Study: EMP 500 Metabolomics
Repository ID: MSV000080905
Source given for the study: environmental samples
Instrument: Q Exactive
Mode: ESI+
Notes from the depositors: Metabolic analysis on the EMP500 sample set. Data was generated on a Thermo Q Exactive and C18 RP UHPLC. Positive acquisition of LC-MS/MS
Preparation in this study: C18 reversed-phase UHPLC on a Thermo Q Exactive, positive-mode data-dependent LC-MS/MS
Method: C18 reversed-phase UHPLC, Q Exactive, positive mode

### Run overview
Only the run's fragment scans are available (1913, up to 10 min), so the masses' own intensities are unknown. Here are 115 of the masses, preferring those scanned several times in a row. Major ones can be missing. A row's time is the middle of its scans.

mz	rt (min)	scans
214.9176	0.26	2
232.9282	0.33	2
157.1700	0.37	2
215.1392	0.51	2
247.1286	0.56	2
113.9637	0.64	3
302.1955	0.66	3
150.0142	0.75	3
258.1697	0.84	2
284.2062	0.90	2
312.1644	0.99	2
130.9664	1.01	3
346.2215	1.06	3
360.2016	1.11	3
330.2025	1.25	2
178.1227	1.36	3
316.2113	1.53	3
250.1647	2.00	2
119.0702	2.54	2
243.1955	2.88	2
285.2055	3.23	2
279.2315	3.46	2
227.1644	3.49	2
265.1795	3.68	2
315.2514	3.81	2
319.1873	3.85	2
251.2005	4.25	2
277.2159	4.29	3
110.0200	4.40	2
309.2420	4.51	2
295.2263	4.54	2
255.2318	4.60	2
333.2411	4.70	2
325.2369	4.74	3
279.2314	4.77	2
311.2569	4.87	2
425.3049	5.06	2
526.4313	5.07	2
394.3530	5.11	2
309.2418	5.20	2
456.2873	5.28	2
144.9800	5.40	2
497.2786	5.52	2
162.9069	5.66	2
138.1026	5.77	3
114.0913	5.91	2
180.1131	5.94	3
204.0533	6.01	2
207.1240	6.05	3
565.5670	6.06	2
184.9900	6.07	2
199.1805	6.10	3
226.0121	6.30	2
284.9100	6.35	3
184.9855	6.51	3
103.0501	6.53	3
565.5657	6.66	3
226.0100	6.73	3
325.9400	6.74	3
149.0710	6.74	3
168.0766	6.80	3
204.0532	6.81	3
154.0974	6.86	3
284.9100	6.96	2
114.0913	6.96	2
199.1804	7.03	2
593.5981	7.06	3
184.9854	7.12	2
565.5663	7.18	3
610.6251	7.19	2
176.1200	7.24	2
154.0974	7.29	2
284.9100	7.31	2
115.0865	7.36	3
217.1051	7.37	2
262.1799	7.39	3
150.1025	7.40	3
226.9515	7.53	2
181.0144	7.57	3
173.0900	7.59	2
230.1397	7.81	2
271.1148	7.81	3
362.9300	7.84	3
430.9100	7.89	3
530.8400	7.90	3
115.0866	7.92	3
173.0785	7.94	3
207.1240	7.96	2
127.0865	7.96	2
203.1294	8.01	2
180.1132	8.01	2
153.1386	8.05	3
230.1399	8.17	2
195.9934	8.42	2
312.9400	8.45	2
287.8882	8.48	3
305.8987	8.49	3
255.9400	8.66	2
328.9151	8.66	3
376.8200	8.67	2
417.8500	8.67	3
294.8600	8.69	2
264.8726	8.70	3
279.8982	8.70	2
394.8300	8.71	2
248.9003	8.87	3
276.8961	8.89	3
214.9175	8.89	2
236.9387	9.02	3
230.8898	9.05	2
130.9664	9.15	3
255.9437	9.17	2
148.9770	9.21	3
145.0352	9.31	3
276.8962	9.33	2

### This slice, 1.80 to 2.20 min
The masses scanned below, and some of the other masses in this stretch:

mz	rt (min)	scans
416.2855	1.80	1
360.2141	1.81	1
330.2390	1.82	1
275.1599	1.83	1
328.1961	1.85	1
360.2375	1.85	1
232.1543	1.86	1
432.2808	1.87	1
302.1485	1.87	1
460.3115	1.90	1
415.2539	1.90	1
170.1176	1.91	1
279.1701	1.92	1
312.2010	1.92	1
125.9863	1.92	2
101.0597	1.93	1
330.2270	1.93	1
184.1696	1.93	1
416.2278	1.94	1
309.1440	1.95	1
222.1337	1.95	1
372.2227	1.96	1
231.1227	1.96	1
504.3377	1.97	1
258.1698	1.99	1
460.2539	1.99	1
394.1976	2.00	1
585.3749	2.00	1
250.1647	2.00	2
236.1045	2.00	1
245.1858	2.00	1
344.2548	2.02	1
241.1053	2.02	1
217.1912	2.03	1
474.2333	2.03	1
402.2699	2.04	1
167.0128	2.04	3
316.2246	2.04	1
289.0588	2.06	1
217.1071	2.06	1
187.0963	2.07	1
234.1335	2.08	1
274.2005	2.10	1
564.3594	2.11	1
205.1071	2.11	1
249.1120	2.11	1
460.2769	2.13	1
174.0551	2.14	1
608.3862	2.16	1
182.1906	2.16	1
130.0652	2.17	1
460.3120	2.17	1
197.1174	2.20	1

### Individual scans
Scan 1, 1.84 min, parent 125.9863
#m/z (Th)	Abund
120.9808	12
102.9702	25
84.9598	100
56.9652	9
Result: Likely calcium adduct ion: CaC3H4NO2+. (p = 0.65)

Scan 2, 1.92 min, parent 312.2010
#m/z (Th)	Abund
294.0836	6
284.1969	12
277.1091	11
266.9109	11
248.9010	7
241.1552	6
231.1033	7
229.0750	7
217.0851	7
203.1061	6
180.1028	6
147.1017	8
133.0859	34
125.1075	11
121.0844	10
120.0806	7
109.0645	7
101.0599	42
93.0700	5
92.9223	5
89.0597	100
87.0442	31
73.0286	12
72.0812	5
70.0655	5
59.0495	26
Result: Ion formula C13H30NO7+; adduct and structure open. (p = 0.96).
Annotated peaks:
- 59.0495 = C3H7O+
- 70.0655 = C4H8N+
- 72.0812 = C4H10N+
- 73.0286 = C3H5O2+
- 87.0442 = C4H7O2+
- 89.0597 = C4H9O2+
- 93.0700 = C7H9+
- 101.0599 = C5H9O2+
- 109.0645 = C7H9O+
- 120.0806 = C8H10N+
- 133.0859 = C6H13O3+
- 147.1017 = C7H15O3+
- 180.1028 = C10H14NO2+

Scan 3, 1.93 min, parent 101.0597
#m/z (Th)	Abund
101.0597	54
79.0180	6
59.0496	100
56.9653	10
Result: C5H9O2+; most likely C5H8O2 as [M+H]+. No structure assigned. (p = 0.80).
Annotated peaks:
- 59.0496 = C3H7O+ loss of C2H2O
- 101.0597 = C5H9O2+ precursor
Possible structures (probability):
- Acetylacetone, CC(=O)CC(C)=O as [M+H]+ 0.15
- 3-hydroxyisovaleric acid, CC(C)(O)CC(=O)O as [M+H-H2O]+ 0.04
- Isopropenyl acetate, C=C(C)OC(C)=O as [M+H]+ 0.04
- not listed 0.77

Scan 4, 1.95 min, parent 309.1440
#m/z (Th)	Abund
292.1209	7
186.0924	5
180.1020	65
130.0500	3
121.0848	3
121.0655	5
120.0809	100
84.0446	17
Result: C15H21N2O5+; most likely C15H20N2O5 as [M+H]+. No structure assigned. (p = 1.00). Likely class: Carboxylic acids and derivatives.
Annotated peaks:
- 84.0446 = C4H6NO+
- 120.0809 = C8H10N+
- 121.0655 = C8H9O+
- 180.1020 = C10H14NO2+
- 186.0924 = C12H12NO+
Possible structures for C15H20N2O5 [M+H]+ (probability):
- COC(=O)C(Cc1ccccc1)NC(=O)CCC(N)C(=O)O (in silico) 0.23
- not listed 0.77

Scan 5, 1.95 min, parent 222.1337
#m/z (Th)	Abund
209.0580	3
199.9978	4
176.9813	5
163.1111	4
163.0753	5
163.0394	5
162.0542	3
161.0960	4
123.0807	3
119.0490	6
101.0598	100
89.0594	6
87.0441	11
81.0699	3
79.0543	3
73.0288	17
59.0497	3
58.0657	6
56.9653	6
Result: C9H20NO5+; most likely C9H16O5 as [M+NH4]+. No structure assigned. (p = 0.79).
Annotated peaks:
- 73.0288 = C3H5O2+
- 87.0441 = C4H7O2+
- 89.0594 = C4H9O2+
- 101.0598 = C5H9O2+
- 119.0490 = C8H7O+

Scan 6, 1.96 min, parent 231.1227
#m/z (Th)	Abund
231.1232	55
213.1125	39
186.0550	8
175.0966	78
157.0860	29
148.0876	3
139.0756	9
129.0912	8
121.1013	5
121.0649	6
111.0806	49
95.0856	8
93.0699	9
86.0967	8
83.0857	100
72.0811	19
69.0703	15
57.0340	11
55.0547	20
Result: C11H19O5+; most likely C11H18O5 as [M+H]+. No structure assigned. (p = 0.87).
Annotated peaks:
- 55.0547 = C4H7+
- 57.0340 = C3H5O+
- 69.0703 = C5H9+
- 83.0857 = C6H11+
- 93.0699 = C7H9+
- 95.0856 = C7H11+
- 111.0806 = C7H11O+
- 121.0649 = C8H9O+
- 121.1013 = C9H13+
- 129.0912 = C7H13O2+
- 139.0756 = C8H11O2+ loss of C3H8O3
- 157.0860 = C8H13O3+ loss of C3H6O2
- 175.0966 = C8H15O4+ loss of C3H4O
- 213.1125 = C11H17O4+ loss of H2O
- 231.1232 = C11H19O5+ precursor
Possible structures for C11H18O5 [M+H]+ (probability):
- 8-(oxiran-2-ylmethoxy)-8-oxooctanoic acid, O=C(O)CCCCCCC(=O)OCC1CO1 0.28
- not listed 0.72

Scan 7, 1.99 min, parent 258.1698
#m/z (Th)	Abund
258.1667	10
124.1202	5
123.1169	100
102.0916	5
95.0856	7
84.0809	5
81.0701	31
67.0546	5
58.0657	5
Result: C13H24NO4+; most likely C13H20O4 as [M+NH4]+. No structure assigned. (p = 0.80).
Annotated peaks:
- 67.0546 = C5H7+
- 81.0701 = C6H9+
- 95.0856 = C7H11+
- 123.1169 = C9H15+

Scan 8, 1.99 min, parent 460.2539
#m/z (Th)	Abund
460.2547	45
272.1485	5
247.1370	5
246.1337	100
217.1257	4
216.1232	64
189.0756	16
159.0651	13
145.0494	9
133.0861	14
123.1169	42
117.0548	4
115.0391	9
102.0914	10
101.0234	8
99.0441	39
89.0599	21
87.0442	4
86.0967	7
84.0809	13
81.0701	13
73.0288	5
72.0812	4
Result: C22H38NO9+; most likely C22H37NO9 as [M+H]+. No structure assigned. (p = 0.84).
Annotated peaks:
- 72.0812 = C4H10N+
- 73.0288 = C3H5O2+
- 81.0701 = C6H9+
- 84.0809 = C5H10N+
- 86.0967 = C5H12N+
- 87.0442 = C4H7O2+
- 89.0599 = C4H9O2+
- 99.0441 = C5H7O2+
- 101.0234 = C4H5O3+
- 102.0914 = C5H12NO+
- 115.0391 = C5H7O3+
- 117.0548 = C5H9O3+
- 123.1169 = C9H15+
- 133.0861 = C6H13O3+
- 145.0494 = C6H9O4+
- 159.0651 = C7H11O4+
- 189.0756 = C8H13O5+
- 216.1232 = C10H18NO4+
- 246.1337 = C11H20NO5+
- 272.1485 = C13H22NO5+
- 460.2547 = C22H38NO9+ precursor
Possible structures for C22H37NO9 [M+H]+ (probability):
- COC(=O)CCC(=O)OC1CC(C)(C)N(CCOC(=O)CCC(=O)OCCO)C(C)(C)C1 (in silico) 0.20
- not listed 0.80

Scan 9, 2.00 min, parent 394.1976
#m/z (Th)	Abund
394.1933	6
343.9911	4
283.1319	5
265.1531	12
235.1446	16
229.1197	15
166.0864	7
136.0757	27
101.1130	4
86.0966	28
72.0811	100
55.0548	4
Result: C19H28N3O6+; most likely C19H27N3O6 as [M+H]+. No structure assigned. (p = 0.96).
Annotated peaks:
- 72.0811 = C4H10N+
- 86.0966 = C5H12N+
- 136.0757 = C8H10NO+
- 166.0864 = C9H12NO2+
- 229.1197 = C10H17N2O4+
- 235.1446 = C13H19N2O2+
- 394.1933 = C19H28N3O6+ precursor
Possible structures for C19H27N3O6 [M+H]+ (probability):
- Glu-Val-Phe, CC(C)C(NC(=O)C(N)CCC(=O)O)C(=O)NC(Cc1ccccc1)C(=O)O 0.10
- CC(C)C(NC(=O)CCC(N)C(=O)O)C(=O)NC(Cc1ccccc1)C(=O)O (in silico) 0.10
- Val-Phe-Glu, CC(C)C(N)C(=O)NC(Cc1ccccc1)C(=O)NC(CCC(=O)O)C(=O)O 0.04
- Val-Glu-Phe, CC(C)C(N)C(=O)NC(CCC(=O)O)C(=O)NC(Cc1ccccc1)C(=O)O 0.04
- not listed 0.72

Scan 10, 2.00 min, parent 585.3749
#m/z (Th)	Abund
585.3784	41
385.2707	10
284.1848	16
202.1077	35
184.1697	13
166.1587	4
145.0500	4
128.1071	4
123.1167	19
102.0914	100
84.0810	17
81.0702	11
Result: Ion formula probably C30H53N2O9+. (p = 0.69).
Annotated peaks:
- 81.0702 = C6H9+
- 84.0810 = C5H10N+
- 102.0914 = C5H12NO+
- 123.1167 = C9H15+
- 128.1071 = C7H14NO+
- 184.1697 = C11H22NO+
- 202.1077 = C9H16NO4+
- 284.1848 = C15H26NO4+
- 385.2707 = C20H37N2O5+
- 585.3784 = C30H53N2O9+ precursor
Possible structures for C30H52N2O9 [M+H]+ (probability):
- CC1(C)CC(OC(=O)CCC(=O)OC2CC(C)(C)N(CCOC(=O)CCC(=O)O)C(C)(C)C2)CC(C)(C)N1CCO (in silico) 0.10
- not listed 0.90

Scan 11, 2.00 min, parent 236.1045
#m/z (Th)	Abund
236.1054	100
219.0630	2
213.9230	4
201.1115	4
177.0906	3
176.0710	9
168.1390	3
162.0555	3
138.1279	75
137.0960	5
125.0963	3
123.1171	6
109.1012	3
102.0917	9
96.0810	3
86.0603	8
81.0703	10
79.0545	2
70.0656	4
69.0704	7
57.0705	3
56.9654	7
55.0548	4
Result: Losses from the precursor: H3PO4 to 138.1279. By mass alone: 138.1279 C9H16N+, 123.1171 C9H15+, 102.0917 C5H12NO+, 86.0603 C4H8NO+, 81.0703 C6H9+, 70.0656 C4H8N+, 69.0704 C5H9+.

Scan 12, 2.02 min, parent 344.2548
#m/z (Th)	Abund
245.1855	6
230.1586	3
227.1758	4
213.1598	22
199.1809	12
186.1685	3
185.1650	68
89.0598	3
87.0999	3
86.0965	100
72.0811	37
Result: C17H34N3O4+; most likely C17H33N3O4 as [M+H]+. No structure assigned. (p = 0.99). Likely class: Polypeptides.
Annotated peaks:
- 72.0811 = C4H10N+
- 86.0965 = C5H12N+
- 185.1650 = C10H21N2O+
- 199.1809 = C11H23N2O+
- 213.1598 = C11H21N2O2+
- 227.1758 = C12H23N2O2+
- 245.1855 = C12H25N2O3+ loss of C5H9NO
Possible structures for C17H33N3O4 [M+H]+ (probability):
- Val-Ile-Ile, CCC(C)C(NC(=O)C(NC(=O)C(N)C(C)C)C(C)CC)C(=O)O 0.06
- Val-Ile-Leu, CCC(C)C(NC(=O)C(N)C(C)C)C(=O)NC(CC(C)C)C(=O)O 0.04
- Val-Leu-Ile, CCC(C)C(NC(=O)C(CC(C)C)NC(=O)C(N)C(C)C)C(=O)O 0.03
- not listed 0.87

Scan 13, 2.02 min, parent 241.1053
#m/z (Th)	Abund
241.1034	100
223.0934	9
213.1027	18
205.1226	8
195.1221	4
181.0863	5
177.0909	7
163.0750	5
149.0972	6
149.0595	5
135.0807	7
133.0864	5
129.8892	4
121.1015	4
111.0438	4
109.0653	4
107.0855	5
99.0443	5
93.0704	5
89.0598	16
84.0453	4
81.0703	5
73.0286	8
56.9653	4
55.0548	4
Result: By mass alone: 135.0807 C9H11O+, 133.0864 C6H13O3+, 107.0855 C8H11+, 99.0443 C5H7O2+, 89.0598 C4H9O2+, 84.0453 C4H6NO+, 81.0703 C6H9+, 73.0286 C3H5O2+, 55.0548 C4H7+.

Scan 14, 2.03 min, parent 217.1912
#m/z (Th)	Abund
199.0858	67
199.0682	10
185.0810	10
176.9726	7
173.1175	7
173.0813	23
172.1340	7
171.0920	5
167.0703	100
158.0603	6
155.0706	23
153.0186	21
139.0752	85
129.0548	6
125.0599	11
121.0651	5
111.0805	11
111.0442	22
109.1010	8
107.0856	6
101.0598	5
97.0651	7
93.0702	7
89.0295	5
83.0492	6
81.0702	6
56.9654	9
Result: Ion formula probably C11H25N2O2+. A better scan would help confirm this. Some main peaks are unassigned, so the spectrum may be mixed.

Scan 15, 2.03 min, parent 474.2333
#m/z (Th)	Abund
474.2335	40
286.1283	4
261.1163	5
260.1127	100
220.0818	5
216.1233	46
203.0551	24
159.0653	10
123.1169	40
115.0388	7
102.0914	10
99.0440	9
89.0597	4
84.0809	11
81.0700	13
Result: Ion formula probably C22H36NO10+. (p = 0.70).
Annotated peaks:
- 81.0700 = C6H9+
- 84.0809 = C5H10N+
- 89.0597 = C4H9O2+
- 99.0440 = C5H7O2+
- 102.0914 = C5H12NO+
- 115.0388 = C5H7O3+
- 123.1169 = C9H15+
- 159.0653 = C7H11O4+
- 203.0551 = C8H11O6+
- 216.1233 = C10H18NO4+
- 220.0818 = C8H14NO6+
- 260.1127 = C11H18NO6+
- 286.1283 = C13H20NO6+
- 474.2335 = C22H36NO10+ precursor

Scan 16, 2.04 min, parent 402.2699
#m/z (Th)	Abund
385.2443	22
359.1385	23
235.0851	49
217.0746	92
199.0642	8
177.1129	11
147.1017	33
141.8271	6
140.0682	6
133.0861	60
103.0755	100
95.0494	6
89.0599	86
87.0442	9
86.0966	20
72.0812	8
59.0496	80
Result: [M+NH4]+ of C17H36O9; best candidate, uncertain: COCCOCCOCCOCCOCCOCCOCCOCCO. (p = 0.67). Likely class: Organooxygen compounds.
Annotated peaks:
- 59.0496 = C3H7O+
- 87.0442 = C4H7O2+
- 89.0599 = C4H9O2+
- 95.0494 = C6H7O+
- 103.0755 = C5H11O2+
- 133.0861 = C6H13O3+
- 147.1017 = C7H15O3+
- 177.1129 = C8H17O4+
- 385.2443 = C17H37O9+ loss of NH3
Possible structures for C17H36O9 [M+NH4]+ (probability):
- COCCOCCOCCOCCOCCOCCOCCOCCO 0.67
- not listed 0.33

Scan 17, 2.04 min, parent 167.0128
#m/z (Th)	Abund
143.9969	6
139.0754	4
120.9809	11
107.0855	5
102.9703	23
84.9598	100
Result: Likely inorganic or metal-containing ion. (p = 0.80)

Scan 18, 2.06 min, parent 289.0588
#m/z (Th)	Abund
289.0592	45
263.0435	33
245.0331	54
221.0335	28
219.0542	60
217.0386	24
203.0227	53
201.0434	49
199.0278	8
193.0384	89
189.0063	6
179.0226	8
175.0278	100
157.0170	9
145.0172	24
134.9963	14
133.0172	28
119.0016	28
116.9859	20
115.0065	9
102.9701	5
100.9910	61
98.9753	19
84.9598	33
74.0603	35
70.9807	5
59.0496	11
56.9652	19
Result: Likely calcium adduct ion: CaC10H17O7+. (p = 0.75)

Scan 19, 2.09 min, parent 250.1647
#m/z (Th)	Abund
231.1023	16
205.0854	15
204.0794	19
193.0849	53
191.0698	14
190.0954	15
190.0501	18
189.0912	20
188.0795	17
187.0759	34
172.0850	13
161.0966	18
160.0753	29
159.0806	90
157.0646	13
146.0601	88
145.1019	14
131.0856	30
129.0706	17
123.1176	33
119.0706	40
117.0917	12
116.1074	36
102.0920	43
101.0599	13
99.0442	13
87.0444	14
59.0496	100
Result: Ion formula C11H24NO5+; adduct and structure open. A better scan would help confirm this.

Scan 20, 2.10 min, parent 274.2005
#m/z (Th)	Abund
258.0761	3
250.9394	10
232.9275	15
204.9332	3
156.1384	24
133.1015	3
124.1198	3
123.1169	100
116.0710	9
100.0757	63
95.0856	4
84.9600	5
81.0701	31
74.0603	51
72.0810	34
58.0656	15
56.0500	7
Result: C14H28NO4+; most likely C14H27NO4 as [M+H]+. No structure assigned. (p = 0.73).
Annotated peaks:
- 56.0500 = C3H6N+
- 58.0656 = C3H8N+
- 72.0810 = C4H10N+
- 74.0603 = C3H8NO+
- 81.0701 = C6H9+
- 95.0856 = C7H11+
- 100.0757 = C5H10NO+
- 116.0710 = C5H10NO2+
- 123.1169 = C9H15+
- 156.1384 = C9H18NO+

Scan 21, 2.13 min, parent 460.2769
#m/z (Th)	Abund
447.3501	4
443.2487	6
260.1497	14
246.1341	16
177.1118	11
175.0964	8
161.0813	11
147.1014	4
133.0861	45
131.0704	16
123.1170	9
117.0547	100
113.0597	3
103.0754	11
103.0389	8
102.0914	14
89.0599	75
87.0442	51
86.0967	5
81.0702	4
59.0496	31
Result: C19H42NO11+; most likely C19H38O11 as [M+NH4]+. No structure assigned. (p = 0.78).
Annotated peaks:
- 59.0496 = C3H7O+
- 81.0702 = C6H9+
- 87.0442 = C4H7O2+
- 89.0599 = C4H9O2+
- 103.0389 = C4H7O3+
- 103.0754 = C5H11O2+
- 117.0547 = C5H9O3+
- 123.1170 = C9H15+
- 131.0704 = C6H11O3+
- 133.0861 = C6H13O3+
- 161.0813 = C7H13O4+
- 175.0964 = C8H15O4+
- 177.1118 = C8H17O4+
- 246.1341 = C11H20NO5+
- 443.2487 = C19H39O11+ loss of NH3
Possible structures for C19H38O11 [M+NH4]+ (probability):
- O=C(O)CCOCCOCCOCCOCCOCCOCCOCCOCCO 0.48
- COC(=O)COCCOCCOCCOCCOCCOCCOCCOCCO 0.13
- not listed 0.39

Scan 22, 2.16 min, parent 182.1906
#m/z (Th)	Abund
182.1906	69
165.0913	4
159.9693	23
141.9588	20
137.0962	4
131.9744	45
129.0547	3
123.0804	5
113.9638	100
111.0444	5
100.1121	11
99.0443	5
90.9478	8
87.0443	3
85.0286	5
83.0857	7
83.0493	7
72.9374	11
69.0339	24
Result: Ion formula probably C12H24N+. Some main peaks are unassigned, so the spectrum may be mixed.

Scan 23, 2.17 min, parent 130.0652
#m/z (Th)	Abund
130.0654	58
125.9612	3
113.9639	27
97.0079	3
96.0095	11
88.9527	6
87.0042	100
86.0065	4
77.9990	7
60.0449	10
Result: Ion formula probably C9H8N+. A better scan would help confirm this. Some main peaks are unassigned, so the spectrum may be mixed.

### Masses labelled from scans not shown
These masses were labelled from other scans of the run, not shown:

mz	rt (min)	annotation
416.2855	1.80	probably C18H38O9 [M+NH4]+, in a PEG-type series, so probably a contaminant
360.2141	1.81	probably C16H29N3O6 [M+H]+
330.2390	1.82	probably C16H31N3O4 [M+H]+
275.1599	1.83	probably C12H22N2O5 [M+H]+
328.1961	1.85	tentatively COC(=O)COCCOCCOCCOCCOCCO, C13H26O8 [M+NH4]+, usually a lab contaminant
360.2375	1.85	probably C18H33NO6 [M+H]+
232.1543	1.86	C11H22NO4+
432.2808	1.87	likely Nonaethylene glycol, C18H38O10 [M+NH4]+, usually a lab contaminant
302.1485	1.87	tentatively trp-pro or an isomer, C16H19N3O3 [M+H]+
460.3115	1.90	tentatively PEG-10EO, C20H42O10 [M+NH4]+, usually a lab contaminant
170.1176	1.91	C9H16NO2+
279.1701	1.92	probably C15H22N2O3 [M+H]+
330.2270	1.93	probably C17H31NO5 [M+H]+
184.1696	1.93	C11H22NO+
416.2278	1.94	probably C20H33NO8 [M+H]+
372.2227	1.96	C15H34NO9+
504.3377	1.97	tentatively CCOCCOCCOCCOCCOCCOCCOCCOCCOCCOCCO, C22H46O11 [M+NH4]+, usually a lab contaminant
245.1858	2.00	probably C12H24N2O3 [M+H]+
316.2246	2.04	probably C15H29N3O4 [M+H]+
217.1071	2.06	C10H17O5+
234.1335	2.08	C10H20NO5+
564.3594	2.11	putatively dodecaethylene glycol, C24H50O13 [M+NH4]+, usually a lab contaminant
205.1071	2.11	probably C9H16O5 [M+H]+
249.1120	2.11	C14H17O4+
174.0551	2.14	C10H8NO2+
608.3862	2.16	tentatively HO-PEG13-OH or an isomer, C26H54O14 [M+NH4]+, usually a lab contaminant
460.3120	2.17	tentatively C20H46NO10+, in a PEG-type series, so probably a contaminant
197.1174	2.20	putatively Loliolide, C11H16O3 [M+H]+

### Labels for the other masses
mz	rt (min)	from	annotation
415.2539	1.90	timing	probably [M+H]+ of the molecule that gives 432.2808 (likely Nonaethylene glycol), usually a lab contaminant
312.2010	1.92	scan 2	C13H30NO7+
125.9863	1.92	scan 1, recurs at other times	probably a calcium adduct ion (perhaps background, or a peak's tail)
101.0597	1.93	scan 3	probably C5H8O2 [M+H]+
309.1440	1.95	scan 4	probably C15H20N2O5 [M+H]+
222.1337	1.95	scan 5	probably C9H16O5 [M+NH4]+
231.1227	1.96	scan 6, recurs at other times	probably C11H18O5 [M+H]+ (perhaps background, or a peak's tail)
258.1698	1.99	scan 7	probably C13H20O4 [M+NH4]+
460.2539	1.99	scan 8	probably C22H37NO9 [M+H]+
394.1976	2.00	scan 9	probably C19H27N3O6 [M+H]+
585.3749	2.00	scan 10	tentatively C30H53N2O9+
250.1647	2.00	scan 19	probably C11H24NO5+
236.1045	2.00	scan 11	unknown
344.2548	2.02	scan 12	probably C17H33N3O4 [M+H]+
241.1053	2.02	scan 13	unknown
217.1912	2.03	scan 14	tentatively C11H25N2O2+ (the spectrum may be mixed)
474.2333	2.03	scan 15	tentatively C22H36NO10+
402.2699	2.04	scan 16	tentatively COCCOCCOCCOCCOCCOCCOCCOCCO, C17H36O9 [M+NH4]+, usually a lab contaminant
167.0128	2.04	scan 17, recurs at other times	probably an inorganic or metal-containing ion (perhaps background, or a peak's tail)
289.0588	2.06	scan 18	probably a calcium adduct ion
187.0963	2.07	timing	probably [M+H-H2O]+ of the molecule that gives 205.1071 (C9H16O5)
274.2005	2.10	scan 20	probably C14H27NO4 [M+H]+
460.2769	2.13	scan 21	probably C19H38O11 [M+NH4]+
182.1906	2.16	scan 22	tentatively C12H24N+ (the spectrum may be mixed)
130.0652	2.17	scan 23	tentatively C9H8N+ (the spectrum may be mixed)

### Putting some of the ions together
- At 1.87 min, 2 masses probably come from one molecule, likely Nonaethylene glycol (C18H38O10), usually a lab contaminant: 432.2808 [M+NH4]+ and 415.2539 [M+H]+.
- At 2.11 min, 2 masses probably come from one molecule, C9H16O5: 205.1071 [M+H]+ and 187.0963 [M+H-H2O]+.